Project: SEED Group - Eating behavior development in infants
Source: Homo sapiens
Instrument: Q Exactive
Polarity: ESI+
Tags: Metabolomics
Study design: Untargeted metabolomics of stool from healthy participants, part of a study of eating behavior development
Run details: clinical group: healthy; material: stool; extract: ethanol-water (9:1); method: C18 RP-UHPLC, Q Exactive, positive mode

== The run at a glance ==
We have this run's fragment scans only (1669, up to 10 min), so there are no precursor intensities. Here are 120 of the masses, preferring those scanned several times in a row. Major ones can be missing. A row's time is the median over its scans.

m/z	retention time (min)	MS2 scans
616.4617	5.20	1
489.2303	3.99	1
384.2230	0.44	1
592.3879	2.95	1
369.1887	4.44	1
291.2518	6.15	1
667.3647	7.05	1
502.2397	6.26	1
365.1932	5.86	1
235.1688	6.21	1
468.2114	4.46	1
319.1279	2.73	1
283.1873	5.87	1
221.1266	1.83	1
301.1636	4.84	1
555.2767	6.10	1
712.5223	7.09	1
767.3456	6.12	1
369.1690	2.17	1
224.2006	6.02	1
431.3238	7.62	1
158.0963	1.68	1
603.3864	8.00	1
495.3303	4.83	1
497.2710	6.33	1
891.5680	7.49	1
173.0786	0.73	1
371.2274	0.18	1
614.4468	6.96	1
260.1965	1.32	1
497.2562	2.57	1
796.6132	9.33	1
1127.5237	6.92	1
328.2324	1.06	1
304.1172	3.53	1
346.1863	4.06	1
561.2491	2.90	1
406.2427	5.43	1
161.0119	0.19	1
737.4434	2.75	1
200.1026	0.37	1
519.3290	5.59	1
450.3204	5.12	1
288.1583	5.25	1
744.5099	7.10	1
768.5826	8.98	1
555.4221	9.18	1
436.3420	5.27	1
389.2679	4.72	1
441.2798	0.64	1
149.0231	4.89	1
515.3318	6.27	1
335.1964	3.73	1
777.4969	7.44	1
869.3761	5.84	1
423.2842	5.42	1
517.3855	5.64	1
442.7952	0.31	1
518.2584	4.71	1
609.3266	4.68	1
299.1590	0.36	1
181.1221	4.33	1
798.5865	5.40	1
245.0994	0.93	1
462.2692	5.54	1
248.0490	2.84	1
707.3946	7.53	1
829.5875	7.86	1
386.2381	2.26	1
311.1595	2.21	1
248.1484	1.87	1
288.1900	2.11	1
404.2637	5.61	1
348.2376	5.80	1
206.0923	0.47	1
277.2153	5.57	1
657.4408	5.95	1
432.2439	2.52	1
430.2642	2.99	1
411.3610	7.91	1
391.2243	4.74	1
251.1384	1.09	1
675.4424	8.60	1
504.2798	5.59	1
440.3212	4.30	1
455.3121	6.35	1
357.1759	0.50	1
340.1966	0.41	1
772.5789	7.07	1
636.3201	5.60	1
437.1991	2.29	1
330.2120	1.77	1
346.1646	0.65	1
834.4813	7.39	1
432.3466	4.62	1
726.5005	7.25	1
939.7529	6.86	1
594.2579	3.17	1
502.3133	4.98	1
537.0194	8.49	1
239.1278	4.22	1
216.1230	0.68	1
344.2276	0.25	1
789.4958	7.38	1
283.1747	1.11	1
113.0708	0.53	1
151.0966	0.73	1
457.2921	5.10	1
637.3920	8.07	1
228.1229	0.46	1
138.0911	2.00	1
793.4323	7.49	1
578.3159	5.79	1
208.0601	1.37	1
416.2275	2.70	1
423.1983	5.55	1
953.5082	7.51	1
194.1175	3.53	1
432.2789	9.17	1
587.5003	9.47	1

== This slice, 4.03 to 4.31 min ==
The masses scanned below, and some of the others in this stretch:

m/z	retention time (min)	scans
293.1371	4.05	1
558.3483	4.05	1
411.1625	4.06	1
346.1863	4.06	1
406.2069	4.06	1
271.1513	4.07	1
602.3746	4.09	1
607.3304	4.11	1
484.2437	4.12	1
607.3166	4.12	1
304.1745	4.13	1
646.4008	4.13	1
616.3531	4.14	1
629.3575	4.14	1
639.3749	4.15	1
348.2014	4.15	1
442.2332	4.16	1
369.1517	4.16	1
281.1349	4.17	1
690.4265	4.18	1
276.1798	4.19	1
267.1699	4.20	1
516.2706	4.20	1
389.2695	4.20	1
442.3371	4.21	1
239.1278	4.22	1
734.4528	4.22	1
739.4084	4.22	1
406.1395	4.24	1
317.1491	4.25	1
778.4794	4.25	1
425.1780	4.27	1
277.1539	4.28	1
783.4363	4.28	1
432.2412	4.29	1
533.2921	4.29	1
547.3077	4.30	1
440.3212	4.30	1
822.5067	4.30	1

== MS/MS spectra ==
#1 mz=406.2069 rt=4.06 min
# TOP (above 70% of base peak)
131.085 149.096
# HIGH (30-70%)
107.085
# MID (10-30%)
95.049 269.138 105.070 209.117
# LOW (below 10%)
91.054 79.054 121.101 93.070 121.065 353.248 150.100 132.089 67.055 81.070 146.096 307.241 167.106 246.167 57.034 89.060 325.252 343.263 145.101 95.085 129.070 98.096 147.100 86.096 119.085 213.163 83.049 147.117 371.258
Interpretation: Likely formula C18H28O9 ([M+NH4]+, ion C18H32NO9+).
Ranked candidates for C18H28O9 [M+NH4]+:
  CC(=O)OCC(OC(C)=O)C1(C)CCC(C(C)(COC(C)=O)OC(C)=O)O1, p=11%
  not listed, p=89%

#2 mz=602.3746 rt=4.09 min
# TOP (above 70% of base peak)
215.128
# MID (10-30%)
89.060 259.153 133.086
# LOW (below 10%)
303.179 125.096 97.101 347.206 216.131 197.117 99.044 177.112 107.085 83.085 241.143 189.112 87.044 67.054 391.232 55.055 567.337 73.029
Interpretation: Likely formula C27H52O13 ([M+NH4]+, ion C27H56NO13+).
Ranked candidates for C27H52O13 [M+NH4]+:
  O=C(O)CCCCCCCC(=O)OCCOCCOCCOCCOCCOCCOCCOCCOCCO (in silico), p=15%
  O=C(CCCCCCCC(=O)OCCOCCOCCOCCOCCO)OCCOCCOCCOCCO (in silico), p=7%
  not listed, p=78%

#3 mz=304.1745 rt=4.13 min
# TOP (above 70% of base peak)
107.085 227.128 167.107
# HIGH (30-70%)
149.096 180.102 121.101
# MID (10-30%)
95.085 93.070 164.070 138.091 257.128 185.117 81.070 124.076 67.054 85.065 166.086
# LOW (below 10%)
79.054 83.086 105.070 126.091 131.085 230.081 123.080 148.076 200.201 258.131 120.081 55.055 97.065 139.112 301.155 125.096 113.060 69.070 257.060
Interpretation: Composition C14H26NO6+; not identified further.

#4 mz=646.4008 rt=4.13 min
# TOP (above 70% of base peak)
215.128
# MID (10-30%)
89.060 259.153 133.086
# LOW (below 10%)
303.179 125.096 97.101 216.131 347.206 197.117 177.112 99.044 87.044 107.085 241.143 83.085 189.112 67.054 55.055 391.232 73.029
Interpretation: Likely formula C29H56O14 ([M+NH4]+, ion C29H60NO14+).
Ranked candidates for C29H56O14 [M+NH4]+:
  O=C(O)CCCCCCCC(=O)OCCOCCOCCOCCOCCOCCOCCOCCOCCOCCO (in silico), p=16%
  not listed, p=84%

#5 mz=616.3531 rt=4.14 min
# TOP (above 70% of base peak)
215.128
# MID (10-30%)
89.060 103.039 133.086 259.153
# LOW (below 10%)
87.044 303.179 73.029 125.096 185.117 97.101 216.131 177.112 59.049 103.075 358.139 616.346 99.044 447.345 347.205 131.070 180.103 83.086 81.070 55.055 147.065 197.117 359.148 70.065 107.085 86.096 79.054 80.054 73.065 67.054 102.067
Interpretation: Likely formula C27H50O14 ([M+NH4]+, ion C27H54NO14+). Likely class: Carboxylic acids and derivatives.

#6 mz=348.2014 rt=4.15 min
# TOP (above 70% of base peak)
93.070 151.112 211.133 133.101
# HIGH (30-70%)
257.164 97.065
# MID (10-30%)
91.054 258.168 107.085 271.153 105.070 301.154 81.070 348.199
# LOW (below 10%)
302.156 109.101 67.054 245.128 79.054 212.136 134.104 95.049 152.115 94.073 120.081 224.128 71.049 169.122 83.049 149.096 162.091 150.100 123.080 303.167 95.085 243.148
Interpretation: Likely formula C16H26O7 ([M+NH4]+, ion C16H30NO7+).

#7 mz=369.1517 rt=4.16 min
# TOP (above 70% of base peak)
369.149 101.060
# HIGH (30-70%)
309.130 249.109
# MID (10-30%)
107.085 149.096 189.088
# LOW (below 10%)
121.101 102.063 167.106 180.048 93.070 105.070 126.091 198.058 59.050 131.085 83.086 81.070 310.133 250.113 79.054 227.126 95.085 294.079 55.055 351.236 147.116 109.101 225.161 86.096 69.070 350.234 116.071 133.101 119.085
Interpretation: Likely formula C16H26O8 ([M+Na]+, ion C16H26NaO8+).

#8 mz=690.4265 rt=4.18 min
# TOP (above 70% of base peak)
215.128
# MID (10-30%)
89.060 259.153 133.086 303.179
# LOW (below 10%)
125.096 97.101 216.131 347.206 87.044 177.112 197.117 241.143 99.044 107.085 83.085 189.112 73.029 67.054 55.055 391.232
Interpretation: Likely formula C31H60O15 ([M+NH4]+, ion C31H64NO15+).
Ranked candidates for C31H60O15 [M+NH4]+:
  O=C(O)CCCCCCCC(=O)OCCOCCOCCOCCOCCOCCOCCOCCOCCOCCOCCO (in silico), p=20%
  not listed, p=80%

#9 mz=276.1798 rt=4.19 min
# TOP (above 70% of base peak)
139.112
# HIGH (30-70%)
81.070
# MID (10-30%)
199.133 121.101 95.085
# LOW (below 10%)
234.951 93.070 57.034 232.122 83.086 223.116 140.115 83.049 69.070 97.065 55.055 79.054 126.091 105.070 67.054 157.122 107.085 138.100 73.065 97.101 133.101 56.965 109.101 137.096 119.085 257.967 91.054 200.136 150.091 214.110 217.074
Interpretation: Likely formula C13H22O5 ([M+NH4]+, ion C13H26NO5+).
Ranked candidates for C13H22O5 [M+NH4]+:
  (6-acetyloxy-3,4,5-trimethyloxan-2-yl)methyl acetate, CC(=O)OCC1OC(OC(C)=O)C(C)C(C)C1C, p=7%
  (5-acetyloxy-3,4,6-trimethyloxan-2-yl)methyl acetate, CC(=O)OCC1OC(C)C(OC(C)=O)C(C)C1C, p=3%
  not listed, p=90%

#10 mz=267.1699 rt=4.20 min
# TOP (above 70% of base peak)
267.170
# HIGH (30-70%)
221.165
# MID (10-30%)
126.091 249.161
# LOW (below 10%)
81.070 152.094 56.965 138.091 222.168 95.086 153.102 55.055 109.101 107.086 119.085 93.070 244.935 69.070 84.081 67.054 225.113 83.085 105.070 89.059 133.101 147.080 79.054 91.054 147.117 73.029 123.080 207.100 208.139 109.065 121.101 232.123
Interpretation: Likely formula C14H22N2O3 ([M+H]+, ion C14H23N2O3+).

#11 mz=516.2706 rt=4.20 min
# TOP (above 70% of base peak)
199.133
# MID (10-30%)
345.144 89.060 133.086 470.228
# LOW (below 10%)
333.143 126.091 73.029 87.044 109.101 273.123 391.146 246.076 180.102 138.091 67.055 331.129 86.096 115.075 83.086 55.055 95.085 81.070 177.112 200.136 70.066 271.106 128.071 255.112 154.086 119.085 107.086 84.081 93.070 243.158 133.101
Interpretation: Neutral losses: C2H6O to 470.228. By mass alone: 109.101 C8H13+, 89.060 C4H9O2+, 87.044 C4H7O2+, 73.029 C3H5O2+. Often a marker: 89.060 (polyethylene glycol unit); isomers are possible.

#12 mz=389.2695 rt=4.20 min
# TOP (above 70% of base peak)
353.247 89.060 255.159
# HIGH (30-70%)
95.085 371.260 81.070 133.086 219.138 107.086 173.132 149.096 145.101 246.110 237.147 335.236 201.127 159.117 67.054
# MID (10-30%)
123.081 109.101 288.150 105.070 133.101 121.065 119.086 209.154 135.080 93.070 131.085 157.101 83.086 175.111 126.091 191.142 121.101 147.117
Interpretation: Composition C24H37O4+; not identified further. Likely class: Steroids and steroid derivatives.

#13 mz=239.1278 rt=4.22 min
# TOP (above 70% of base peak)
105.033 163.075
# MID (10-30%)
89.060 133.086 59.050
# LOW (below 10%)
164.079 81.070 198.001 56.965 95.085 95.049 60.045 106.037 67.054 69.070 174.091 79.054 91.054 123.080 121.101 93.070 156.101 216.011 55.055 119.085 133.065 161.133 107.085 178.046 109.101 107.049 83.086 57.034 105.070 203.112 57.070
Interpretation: Likely formula C13H18O4 ([M+H]+, ion C13H19O4+). Likely class: Benzene and substituted derivatives.

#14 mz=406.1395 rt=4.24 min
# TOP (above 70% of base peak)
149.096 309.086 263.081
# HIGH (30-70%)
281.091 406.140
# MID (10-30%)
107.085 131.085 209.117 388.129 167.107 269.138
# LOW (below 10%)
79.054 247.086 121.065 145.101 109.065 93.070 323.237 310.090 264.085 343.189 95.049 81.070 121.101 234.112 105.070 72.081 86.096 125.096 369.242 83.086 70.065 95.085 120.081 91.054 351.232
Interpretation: Neutral losses: H2O to 388.129. Best ion formula, uncertain: C22H20N3O5+.

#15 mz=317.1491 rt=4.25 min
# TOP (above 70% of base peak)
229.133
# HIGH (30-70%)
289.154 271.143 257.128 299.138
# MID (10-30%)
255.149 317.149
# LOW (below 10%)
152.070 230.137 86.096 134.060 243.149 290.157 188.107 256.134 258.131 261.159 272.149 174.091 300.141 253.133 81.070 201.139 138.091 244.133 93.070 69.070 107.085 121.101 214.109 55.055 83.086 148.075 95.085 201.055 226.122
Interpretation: Likely formula C17H20N2O4 ([M+H]+, ion C17H21N2O4+). Likely class: Tetrapyrroles and derivatives.
Ranked candidates for C17H20N2O4 [M+H]+:
  CCC1=C(C)C(=O)NC1=Cc1[nH]c(C=O)c(CCC(=O)O)c1C (in silico), p=11%
  CCC1=C(C)C(=Cc2[nH]c(C=O)c(CCC(=O)O)c2C)NC1=O (in silico), p=5%
  not listed, p=84%

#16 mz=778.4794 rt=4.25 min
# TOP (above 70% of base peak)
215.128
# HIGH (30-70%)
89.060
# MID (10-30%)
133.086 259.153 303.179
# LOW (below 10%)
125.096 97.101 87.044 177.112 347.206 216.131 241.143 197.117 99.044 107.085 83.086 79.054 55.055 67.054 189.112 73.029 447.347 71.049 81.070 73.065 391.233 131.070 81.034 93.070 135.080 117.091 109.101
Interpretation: Likely formula C35H68O17 ([M+NH4]+, ion C35H72NO17+).
Ranked candidates for C35H68O17 [M+NH4]+:
  O=C(O)CCCCCCCC(=O)OCCOCCOCCOCCOCCOCCOCCOCCOCCOCCOCCOCCOCCO (in silico), p=22%
  not listed, p=78%

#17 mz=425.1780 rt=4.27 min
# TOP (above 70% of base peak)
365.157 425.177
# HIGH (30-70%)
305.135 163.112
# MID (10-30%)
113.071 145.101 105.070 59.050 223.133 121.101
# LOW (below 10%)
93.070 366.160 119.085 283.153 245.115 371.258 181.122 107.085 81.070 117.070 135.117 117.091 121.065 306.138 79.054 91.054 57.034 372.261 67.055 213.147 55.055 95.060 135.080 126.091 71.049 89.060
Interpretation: Likely formula C19H30O9 ([M+Na]+, ion C19H30NaO9+).
Ranked candidates for C19H30O9 [M+Na]+:
  CCC(OC(C)=O)C(C)C1OC(OC(C)=O)(C(=O)OC)CC(OC(C)=O)C1C, p=7%
  CC(=O)OCC(OC(C)=O)C(OC(C)=O)C1OC(C)(C)CC(OC(C)=O)C1C, p=5%
  CCC(OC(C)=O)C(OC(C)=O)C1OC(C)(C(=O)OC)CC(OC(C)=O)C1C, p=4%
  CCC(OC(C)=O)C(OC(C)=O)C1OC(OC(C)=O)(C(=O)OC)CC(C)C1C, p=4%
  not listed, p=80%

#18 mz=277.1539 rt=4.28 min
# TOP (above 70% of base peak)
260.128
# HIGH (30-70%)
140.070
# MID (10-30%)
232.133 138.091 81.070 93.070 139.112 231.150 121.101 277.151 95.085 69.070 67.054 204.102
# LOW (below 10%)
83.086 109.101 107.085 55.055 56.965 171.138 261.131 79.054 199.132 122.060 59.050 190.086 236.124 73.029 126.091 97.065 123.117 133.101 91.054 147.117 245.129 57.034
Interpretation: Composition C15H21N2O3+; not identified further.

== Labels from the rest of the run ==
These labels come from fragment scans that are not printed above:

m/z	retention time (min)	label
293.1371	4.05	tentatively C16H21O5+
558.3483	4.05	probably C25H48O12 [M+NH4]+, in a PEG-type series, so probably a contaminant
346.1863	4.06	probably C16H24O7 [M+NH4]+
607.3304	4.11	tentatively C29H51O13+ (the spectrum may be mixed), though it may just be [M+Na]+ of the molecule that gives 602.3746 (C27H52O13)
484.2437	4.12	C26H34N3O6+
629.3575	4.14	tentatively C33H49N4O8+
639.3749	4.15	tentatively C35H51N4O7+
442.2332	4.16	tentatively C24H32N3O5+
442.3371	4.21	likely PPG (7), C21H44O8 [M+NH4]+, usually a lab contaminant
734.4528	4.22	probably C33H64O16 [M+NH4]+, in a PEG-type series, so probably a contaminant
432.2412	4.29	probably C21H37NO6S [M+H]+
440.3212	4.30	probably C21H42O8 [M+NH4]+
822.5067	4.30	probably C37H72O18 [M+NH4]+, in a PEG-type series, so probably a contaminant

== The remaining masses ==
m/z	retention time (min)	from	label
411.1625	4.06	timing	probably [M+Na]+ of the molecule that gives 406.2069 (C18H28O9)
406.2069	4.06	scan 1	probably C18H28O9 [M+NH4]+
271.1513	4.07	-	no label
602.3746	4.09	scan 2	probably C27H52O13 [M+NH4]+, in a PEG-type series, so probably a contaminant
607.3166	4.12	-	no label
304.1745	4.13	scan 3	C14H26NO6+
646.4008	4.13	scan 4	probably C29H56O14 [M+NH4]+, in a PEG-type series, so probably a contaminant
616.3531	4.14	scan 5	probably C27H50O14 [M+NH4]+
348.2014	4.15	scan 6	probably C16H26O7 [M+NH4]+
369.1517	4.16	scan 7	probably C16H26O8 [M+Na]+
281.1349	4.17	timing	probably [M+Na]+ of the molecule that gives 276.1798 (C13H22O5)
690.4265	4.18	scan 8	probably C31H60O15 [M+NH4]+, in a PEG-type series, so probably a contaminant
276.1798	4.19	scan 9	probably C13H22O5 [M+NH4]+
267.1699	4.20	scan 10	probably C14H22N2O3 [M+H]+
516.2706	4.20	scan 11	no label
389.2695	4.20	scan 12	C24H37O4+
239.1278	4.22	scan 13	probably C13H18O4 [M+H]+
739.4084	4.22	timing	probably [M+Na]+ of the molecule that gives 734.4528 (C33H64O16), in a PEG-type series, so probably a contaminant
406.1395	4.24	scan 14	tentatively C22H20N3O5+
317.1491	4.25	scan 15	probably C17H20N2O4 [M+H]+
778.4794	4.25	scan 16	probably C35H68O17 [M+NH4]+, in a PEG-type series, so probably a contaminant
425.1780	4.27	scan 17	probably C19H30O9 [M+Na]+
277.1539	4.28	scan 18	C15H21N2O3+
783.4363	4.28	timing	probably [M+Na]+ of the molecule that gives 778.4794 (C35H68O17), in a PEG-type series, so probably a contaminant
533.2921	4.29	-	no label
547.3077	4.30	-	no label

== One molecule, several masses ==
- At 4.06 min, 2 masses probably come from one molecule, C18H28O9: 406.2069 [M+NH4]+ and 411.1625 [M+Na]+.
- At 4.19 min, 2 masses probably come from one molecule, C13H22O5: 276.1798 [M+NH4]+ and 281.1349 [M+Na]+.
- At 4.22 min, 2 masses probably come from one molecule, C33H64O16, in a PEG-type series, so probably a contaminant: 734.4528 [M+NH4]+ and 739.4084 [M+Na]+.
- At 4.25 min, 2 masses probably come from one molecule, C35H68O17, in a PEG-type series, so probably a contaminant: 778.4794 [M+NH4]+ and 783.4363 [M+Na]+.